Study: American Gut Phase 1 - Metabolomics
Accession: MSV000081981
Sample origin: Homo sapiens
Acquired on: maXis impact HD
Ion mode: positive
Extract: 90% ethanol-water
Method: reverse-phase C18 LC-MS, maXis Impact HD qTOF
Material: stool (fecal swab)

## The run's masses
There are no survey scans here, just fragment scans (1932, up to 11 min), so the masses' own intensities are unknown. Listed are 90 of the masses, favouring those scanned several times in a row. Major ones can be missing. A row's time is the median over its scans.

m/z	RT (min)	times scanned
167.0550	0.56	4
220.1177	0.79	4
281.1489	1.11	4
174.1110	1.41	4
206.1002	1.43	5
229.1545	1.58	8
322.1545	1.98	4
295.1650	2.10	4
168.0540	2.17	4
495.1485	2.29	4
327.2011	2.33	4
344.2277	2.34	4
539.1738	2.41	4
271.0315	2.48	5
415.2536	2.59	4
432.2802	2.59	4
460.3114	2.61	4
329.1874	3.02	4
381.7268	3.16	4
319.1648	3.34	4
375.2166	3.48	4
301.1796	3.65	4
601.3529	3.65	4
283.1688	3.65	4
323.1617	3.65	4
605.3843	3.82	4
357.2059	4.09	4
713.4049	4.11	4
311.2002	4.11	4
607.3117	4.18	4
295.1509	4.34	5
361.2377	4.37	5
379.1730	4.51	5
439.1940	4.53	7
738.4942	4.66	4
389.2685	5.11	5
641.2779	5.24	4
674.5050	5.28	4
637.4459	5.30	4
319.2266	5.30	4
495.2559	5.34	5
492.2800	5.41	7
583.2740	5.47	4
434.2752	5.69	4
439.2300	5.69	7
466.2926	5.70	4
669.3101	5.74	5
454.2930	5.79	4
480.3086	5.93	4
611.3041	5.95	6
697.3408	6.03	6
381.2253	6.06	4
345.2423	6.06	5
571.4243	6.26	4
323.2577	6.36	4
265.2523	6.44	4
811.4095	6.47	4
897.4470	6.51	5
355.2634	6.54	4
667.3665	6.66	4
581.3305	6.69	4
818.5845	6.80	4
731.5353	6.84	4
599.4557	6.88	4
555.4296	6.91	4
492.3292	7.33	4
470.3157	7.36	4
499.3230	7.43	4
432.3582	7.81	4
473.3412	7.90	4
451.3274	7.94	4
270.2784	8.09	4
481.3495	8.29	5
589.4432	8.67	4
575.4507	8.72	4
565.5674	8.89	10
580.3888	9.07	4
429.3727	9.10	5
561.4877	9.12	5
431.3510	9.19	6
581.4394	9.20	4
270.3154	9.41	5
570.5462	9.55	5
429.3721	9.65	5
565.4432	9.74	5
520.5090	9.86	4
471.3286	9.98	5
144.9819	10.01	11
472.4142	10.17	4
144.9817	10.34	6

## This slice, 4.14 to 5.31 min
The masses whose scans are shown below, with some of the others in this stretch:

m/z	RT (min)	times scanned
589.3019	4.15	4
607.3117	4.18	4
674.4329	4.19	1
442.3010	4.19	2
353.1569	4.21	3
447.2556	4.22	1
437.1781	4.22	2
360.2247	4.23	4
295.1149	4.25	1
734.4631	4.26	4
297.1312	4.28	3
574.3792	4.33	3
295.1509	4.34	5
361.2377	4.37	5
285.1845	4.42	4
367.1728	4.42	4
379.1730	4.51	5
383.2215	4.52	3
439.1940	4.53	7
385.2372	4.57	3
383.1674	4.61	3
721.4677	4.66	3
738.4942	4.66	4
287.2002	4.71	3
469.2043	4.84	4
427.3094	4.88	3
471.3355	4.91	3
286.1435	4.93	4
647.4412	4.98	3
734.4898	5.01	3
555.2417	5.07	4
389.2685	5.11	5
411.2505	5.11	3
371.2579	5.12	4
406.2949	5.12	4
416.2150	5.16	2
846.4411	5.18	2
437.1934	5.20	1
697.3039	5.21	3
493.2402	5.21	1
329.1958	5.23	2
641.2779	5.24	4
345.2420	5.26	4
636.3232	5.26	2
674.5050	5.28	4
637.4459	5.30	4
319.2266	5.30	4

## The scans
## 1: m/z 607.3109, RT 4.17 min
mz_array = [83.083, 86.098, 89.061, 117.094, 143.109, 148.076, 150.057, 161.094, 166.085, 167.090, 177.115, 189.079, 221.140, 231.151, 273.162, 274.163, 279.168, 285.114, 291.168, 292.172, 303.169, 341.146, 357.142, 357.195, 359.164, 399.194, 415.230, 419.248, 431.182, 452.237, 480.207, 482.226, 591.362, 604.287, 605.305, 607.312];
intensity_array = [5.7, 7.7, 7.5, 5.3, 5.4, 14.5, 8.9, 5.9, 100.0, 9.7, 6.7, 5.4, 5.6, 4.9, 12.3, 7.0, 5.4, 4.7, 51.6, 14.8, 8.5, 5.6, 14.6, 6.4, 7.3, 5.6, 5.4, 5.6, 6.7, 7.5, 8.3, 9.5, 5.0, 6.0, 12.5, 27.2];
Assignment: Ion formula probably C33H43N4O7+. Class: Tetrapyrroles and derivatives. This scan alone may not settle the call.
Assigned peaks:
- m/z 482.226 C26H32N3O6+
- m/z 452.237 C22H34N3O7+
- m/z 431.182 C22H27N2O7+
- m/z 419.248 C30H31N2+
- m/z 399.194 C27H27O3+
- m/z 359.164 C24H23O3+
- m/z 357.195 C24H25N2O+
- m/z 303.169 C17H23N2O3+
- m/z 273.162 C21H21+
- m/z 166.085 C7H10N4O+•
- m/z 148.076 C9H10NO+

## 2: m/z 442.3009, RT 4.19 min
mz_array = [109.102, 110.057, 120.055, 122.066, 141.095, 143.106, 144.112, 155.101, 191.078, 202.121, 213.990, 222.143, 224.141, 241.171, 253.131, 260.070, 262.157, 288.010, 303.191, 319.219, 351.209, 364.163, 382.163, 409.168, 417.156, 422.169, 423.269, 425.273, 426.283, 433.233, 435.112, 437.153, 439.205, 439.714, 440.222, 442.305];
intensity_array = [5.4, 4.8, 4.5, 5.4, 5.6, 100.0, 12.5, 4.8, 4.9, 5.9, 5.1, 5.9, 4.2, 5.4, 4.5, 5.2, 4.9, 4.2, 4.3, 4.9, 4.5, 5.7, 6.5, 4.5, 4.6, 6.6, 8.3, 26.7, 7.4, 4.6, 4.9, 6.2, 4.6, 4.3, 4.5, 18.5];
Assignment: [M+NH4]+ of C20H40O9, probably CCCCCC(=O)OCCOCCOCCOCCOCCOCCOCCO. Class: Fatty Acyls. This scan alone may not settle the call.
Assigned peaks:
- m/z 442.305 C20H44NO9+ precursor
- m/z 425.273 C20H41O9+
- m/z 143.106 C8H15O2+ from *CCOC(=O)CCCCC
Structure candidates for C20H40O9 [M+NH4]+, most likely first:
- CCCCCC(=O)OCCOCCOCCOCCOCCOCCOCCO (70%)
- other (30%)

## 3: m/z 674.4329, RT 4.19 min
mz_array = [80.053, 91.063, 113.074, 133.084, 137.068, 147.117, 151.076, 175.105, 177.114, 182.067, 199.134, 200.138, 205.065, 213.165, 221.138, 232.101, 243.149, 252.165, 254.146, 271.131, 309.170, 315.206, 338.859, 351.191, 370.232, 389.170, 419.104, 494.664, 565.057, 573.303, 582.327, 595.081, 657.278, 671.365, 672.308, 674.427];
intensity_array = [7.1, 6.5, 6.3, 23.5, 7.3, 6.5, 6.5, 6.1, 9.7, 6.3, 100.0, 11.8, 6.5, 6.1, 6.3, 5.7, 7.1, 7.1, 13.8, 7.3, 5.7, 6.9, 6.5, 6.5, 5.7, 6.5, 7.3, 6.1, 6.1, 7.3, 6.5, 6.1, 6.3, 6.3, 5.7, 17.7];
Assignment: Ion formula probably C31H64NO14+. This scan alone may not settle the call.

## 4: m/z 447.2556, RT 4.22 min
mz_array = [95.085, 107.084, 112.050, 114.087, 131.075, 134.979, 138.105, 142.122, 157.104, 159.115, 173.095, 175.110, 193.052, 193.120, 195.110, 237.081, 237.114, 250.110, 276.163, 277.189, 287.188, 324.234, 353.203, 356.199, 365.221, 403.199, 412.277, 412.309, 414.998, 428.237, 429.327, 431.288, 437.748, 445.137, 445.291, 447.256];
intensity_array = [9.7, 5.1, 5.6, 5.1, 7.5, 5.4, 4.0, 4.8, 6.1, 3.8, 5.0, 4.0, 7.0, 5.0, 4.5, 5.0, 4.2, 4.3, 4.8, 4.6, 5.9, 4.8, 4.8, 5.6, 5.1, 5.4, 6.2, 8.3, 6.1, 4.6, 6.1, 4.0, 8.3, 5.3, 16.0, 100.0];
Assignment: Elutes with scan 2, and together they fit one molecule, C20H40O9, as [M+NH4]+ there and [M+Na]+ here. That would make the ion C20H40NaO9+.

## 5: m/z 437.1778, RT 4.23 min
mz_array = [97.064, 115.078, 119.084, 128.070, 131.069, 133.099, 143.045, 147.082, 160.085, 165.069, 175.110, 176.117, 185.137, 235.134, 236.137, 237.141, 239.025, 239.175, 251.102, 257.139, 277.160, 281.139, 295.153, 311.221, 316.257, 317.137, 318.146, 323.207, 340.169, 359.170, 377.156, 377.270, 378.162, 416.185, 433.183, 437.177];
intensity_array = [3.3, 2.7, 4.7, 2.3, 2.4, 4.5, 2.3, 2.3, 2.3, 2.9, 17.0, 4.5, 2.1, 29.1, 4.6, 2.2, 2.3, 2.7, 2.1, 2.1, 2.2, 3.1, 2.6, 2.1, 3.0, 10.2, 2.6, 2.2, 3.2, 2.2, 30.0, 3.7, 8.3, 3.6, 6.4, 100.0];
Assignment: The ion is C20H30NaO9+.

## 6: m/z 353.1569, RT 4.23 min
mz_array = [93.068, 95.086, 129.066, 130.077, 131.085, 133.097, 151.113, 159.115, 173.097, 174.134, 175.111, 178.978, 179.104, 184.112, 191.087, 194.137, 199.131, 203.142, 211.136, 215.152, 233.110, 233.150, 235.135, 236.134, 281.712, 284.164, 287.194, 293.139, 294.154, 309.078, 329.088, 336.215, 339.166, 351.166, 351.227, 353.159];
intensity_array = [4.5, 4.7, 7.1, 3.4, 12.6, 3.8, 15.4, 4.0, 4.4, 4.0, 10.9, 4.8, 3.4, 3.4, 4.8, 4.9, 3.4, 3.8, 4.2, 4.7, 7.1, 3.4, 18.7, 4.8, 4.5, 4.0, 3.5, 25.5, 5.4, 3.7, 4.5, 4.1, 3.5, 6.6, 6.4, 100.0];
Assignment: Low-mass fragments fit 174.134 C6H16N5O+, 133.097 C5H13N2O2+, 131.085 C10H11+, 129.066 C5H9N2O2+.

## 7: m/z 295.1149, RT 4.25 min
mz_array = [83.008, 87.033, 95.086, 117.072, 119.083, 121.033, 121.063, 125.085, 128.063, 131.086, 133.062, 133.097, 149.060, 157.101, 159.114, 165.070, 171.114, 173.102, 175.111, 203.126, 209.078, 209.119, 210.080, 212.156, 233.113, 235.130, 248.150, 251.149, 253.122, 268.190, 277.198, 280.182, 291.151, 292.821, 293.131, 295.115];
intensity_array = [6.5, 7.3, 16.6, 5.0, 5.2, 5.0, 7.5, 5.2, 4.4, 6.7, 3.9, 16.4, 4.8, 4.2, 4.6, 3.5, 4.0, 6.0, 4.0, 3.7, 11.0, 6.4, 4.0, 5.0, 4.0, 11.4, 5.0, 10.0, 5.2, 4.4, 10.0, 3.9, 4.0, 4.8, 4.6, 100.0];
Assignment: Ion formula probably C13H20NaO6+.

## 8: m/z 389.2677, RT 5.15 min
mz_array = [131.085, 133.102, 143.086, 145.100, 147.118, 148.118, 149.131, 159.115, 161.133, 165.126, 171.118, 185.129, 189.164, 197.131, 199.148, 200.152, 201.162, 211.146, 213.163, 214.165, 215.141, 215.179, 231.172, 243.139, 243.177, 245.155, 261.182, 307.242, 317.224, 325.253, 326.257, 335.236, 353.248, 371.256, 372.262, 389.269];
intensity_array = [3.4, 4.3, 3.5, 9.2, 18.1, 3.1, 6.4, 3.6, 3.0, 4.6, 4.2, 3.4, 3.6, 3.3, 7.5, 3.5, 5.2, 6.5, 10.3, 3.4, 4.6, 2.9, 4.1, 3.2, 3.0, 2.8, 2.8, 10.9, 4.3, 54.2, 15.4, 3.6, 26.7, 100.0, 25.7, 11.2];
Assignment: The ion is C24H37O4+. This scan alone may not settle the call.

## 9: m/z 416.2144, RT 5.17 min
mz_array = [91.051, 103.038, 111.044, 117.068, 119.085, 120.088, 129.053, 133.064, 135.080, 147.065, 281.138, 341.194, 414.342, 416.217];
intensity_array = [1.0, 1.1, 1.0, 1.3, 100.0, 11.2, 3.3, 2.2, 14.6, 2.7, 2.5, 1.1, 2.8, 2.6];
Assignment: Low-mass fragments fit 135.080 C9H11O+, 119.085 C9H11+.

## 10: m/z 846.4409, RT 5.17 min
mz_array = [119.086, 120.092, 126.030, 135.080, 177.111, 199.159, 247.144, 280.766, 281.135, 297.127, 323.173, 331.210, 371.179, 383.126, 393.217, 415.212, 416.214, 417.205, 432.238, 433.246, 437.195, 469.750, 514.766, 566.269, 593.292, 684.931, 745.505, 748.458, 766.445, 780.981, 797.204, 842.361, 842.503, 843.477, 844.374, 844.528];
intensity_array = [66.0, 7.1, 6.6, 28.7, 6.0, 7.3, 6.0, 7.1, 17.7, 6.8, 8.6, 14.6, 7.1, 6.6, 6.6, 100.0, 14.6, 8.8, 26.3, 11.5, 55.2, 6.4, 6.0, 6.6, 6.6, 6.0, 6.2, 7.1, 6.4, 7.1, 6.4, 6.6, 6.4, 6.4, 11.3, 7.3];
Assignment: Low-mass fragments fit 135.080 C9H11O+, 119.086 C9H11+.

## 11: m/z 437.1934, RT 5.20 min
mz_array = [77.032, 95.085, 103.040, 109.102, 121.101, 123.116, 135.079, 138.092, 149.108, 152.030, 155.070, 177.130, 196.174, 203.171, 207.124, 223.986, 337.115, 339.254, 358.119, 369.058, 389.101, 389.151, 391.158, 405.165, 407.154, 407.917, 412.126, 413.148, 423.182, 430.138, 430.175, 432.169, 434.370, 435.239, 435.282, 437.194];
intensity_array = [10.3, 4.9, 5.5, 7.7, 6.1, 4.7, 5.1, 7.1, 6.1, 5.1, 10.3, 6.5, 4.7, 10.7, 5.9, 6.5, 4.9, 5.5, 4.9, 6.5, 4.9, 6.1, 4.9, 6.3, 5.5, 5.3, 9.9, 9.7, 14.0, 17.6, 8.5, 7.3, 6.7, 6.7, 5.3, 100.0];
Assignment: Ion formula probably C24H30NaO6+.

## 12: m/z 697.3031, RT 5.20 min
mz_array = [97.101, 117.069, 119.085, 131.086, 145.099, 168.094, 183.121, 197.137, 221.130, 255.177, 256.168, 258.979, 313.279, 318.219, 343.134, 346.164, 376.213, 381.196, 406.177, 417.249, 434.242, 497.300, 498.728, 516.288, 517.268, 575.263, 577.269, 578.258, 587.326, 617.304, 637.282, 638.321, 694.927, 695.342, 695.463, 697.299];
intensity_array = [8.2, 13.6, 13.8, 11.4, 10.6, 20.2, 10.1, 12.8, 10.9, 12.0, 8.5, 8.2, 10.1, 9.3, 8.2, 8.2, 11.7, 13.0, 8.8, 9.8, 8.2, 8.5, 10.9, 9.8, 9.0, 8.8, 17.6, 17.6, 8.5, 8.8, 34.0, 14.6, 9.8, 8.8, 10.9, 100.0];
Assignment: Ion formula probably C32H50NaO15+. This scan alone may not settle the call.

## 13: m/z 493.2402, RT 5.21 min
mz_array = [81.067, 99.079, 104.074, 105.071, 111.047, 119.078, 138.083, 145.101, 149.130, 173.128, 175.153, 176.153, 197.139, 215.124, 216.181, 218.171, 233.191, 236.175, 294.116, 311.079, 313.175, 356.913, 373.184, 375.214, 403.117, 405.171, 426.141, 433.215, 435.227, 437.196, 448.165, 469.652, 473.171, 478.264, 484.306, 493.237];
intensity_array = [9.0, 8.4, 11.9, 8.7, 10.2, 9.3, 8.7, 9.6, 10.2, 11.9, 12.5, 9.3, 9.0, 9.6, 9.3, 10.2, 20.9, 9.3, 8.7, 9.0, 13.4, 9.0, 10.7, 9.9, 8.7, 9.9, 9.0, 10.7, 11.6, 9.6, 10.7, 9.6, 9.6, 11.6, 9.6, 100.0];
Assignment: Ion formula probably C24H38NaO9+.

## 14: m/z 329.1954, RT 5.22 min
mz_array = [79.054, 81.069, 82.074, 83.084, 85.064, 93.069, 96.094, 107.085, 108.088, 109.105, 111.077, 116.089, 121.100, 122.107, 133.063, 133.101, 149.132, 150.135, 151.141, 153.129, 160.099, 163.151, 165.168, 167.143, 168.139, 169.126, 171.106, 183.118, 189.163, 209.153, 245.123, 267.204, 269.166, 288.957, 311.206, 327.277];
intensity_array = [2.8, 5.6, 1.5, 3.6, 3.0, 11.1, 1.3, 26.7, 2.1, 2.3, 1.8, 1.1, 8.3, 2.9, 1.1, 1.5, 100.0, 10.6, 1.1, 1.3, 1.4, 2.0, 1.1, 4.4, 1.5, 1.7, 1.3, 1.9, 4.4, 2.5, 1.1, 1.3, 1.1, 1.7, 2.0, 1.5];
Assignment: Likely formula C17H28O6 ([M+H]+, ion C17H29O6+). Class: Carboxylic acids and derivatives.
Assigned peaks:
- m/z 189.163 C14H21+
- m/z 167.143 C11H19O+
- m/z 149.132 C11H17+
- m/z 107.085 C8H11+
- m/z 93.069 C7H9+
- m/z 81.069 C6H9+

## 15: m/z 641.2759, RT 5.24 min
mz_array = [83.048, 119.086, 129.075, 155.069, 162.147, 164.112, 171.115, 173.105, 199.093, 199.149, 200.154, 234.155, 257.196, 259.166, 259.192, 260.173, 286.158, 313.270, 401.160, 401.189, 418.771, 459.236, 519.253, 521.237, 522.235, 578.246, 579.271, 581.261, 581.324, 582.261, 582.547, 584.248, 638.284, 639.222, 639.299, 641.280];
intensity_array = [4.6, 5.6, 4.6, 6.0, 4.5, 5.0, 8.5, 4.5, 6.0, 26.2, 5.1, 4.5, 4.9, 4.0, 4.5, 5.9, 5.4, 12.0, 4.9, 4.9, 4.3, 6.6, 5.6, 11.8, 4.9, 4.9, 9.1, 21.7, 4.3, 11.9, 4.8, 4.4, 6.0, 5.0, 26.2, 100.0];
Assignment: Ion formula probably C29H46NaO14+. This scan alone may not settle the call.

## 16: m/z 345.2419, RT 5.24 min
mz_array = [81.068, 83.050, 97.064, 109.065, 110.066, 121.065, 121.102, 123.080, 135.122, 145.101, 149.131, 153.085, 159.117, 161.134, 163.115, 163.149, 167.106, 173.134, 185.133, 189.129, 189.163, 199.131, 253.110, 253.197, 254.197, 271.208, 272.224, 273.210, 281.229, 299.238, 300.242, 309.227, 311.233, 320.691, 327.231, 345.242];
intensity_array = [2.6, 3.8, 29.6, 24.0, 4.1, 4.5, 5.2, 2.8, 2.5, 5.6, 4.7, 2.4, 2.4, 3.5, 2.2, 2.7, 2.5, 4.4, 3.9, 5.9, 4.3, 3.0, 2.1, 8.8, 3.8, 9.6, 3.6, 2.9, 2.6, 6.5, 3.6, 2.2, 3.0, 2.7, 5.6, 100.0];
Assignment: [M+H]+ of C22H32O3; a weak lead is Testosterone propionate, CCC(=O)OC1CCC2C3CCC4=CC(=O)CCC4(C)C3CCC12C or something close to it. Class: Steroids and steroid derivatives. This scan alone may not settle the call.
Assigned peaks:
- m/z 345.242 C22H33O3+ precursor
- m/z 327.231 C22H31O2+
- m/z 299.238 C21H31O+
- m/z 189.163 C14H21+
- m/z 167.106 C10H15O2+
- m/z 159.117 C12H15+
- m/z 149.131 C11H17+
- m/z 145.101 C11H13+
- m/z 123.080 C8H11O+
- m/z 121.065 C8H9O+
- m/z 109.065 C7H9O+
- m/z 97.064 C6H9O+
Structure candidates for C22H32O3 [M+H]+, most likely first:
- Testosterone propionate, CCC(=O)OC1CCC2C3CCC4=CC(=O)CCC4(C)C3CCC12C (31%)
- 3-oxo-23,24-bisnor-4-cholenoate, CC(C(=O)O)C1CCC2C3CCC4=CC(=O)CCC4(C)C3CCC12C (12%)
- CC1CC2C3CCC4=CC(=O)CCC4(C)C3CCC2(C)C1C(=O)CO (3%)
- CC12CCC(=O)C=C1CCC1C2CCC2(C)C(C(=O)CCO)CCC12 (3%)
- other (51%)

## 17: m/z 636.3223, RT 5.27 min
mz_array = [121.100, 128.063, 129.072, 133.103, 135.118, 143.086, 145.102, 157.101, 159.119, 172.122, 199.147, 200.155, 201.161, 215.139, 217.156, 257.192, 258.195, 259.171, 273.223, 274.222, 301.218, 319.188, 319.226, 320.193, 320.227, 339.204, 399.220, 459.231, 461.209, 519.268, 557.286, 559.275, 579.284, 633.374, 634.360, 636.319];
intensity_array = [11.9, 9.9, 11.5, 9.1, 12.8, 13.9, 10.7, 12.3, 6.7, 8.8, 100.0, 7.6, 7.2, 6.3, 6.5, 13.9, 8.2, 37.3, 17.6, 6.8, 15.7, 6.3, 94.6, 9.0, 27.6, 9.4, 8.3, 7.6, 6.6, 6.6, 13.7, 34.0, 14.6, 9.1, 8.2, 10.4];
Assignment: Ion formula probably C29H50NO14+. Another ion of the same compound would help confirm this.
Assigned peaks:
- m/z 636.319 C29H50NO14+ precursor
- m/z 559.275 C27H43O12+
- m/z 319.226 C20H31O3+
- m/z 199.147 C15H19+
- m/z 157.101 C12H13+
- m/z 145.102 C11H13+
- m/z 143.086 C11H11+

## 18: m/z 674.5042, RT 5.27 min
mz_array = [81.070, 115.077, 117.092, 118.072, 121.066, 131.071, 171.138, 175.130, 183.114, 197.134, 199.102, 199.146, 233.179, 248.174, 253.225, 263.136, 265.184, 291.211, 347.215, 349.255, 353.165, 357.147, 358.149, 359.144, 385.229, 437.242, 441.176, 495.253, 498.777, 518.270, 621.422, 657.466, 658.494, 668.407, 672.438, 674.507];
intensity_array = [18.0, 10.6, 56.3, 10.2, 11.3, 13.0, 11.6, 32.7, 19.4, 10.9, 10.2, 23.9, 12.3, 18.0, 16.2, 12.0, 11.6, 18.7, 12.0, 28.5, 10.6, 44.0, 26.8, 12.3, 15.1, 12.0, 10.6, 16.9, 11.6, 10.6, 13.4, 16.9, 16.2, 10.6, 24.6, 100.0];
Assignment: Ion formula probably C33H72NO12+. This scan alone may not settle the call.

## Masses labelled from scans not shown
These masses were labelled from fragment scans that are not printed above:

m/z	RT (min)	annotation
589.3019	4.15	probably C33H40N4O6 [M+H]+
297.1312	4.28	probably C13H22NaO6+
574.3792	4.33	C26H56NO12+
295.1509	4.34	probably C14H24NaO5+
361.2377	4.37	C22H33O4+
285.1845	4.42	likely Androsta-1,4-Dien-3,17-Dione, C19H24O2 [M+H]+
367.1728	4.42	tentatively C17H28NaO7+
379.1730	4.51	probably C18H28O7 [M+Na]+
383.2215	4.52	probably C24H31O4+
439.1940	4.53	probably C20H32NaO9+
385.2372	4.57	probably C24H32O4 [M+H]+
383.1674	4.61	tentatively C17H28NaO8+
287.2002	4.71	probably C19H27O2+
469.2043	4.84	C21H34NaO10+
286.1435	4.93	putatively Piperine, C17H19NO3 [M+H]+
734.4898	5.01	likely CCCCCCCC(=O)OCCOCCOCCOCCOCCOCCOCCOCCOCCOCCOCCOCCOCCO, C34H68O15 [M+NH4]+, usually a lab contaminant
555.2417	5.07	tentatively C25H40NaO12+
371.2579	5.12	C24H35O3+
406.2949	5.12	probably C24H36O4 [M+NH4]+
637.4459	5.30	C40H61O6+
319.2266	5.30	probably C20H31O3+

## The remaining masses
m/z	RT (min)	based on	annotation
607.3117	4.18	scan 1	tentatively C33H43N4O7+
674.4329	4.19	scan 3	tentatively C31H64NO14+
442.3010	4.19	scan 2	likely CCCCCC(=O)OCCOCCOCCOCCOCCOCCOCCO, C20H40O9 [M+NH4]+, usually a lab contaminant
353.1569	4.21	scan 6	not assigned
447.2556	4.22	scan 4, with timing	probably [M+Na]+ of the molecule that gives 442.3010 (likely CCCCCC(=O)OCCOCCOCCOCCOCCOCCOCCO), usually a lab contaminant
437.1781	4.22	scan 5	probably C20H30NaO9+
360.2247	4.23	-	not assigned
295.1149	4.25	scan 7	tentatively C13H20NaO6+
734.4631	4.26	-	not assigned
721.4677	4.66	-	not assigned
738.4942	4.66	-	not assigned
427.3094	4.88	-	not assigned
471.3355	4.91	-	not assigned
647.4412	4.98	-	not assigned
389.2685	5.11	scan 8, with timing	probably [M+H]+ of the molecule that gives 406.2949 (C24H36O4)
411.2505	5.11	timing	probably [M+Na]+ of the molecule that gives 406.2949 (C24H36O4)
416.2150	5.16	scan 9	not assigned
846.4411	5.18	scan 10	not assigned
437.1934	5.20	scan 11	tentatively C24H30NaO6+
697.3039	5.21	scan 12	tentatively C32H50NaO15+
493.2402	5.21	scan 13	tentatively C24H38NaO9+
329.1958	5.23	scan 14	probably C17H28O6 [M+H]+
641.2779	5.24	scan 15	tentatively C29H46NaO14+
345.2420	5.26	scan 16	tentatively Testosterone propionate or an isomer, C22H32O3 [M+H]+
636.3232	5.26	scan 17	tentatively C29H50NO14+
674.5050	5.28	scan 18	tentatively C33H72NO12+

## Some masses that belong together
- At 4.19 min, 2 masses probably come from one molecule, likely CCCCCC(=O)OCCOCCOCCOCCOCCOCCOCCO (C20H40O9), usually a lab contaminant: 442.3010 [M+NH4]+ and 447.2556 [M+Na]+.
- At 5.12 min, 3 masses probably come from one molecule, C24H36O4: 406.2949 [M+NH4]+, 389.2685 [M+H]+ and 411.2505 [M+Na]+.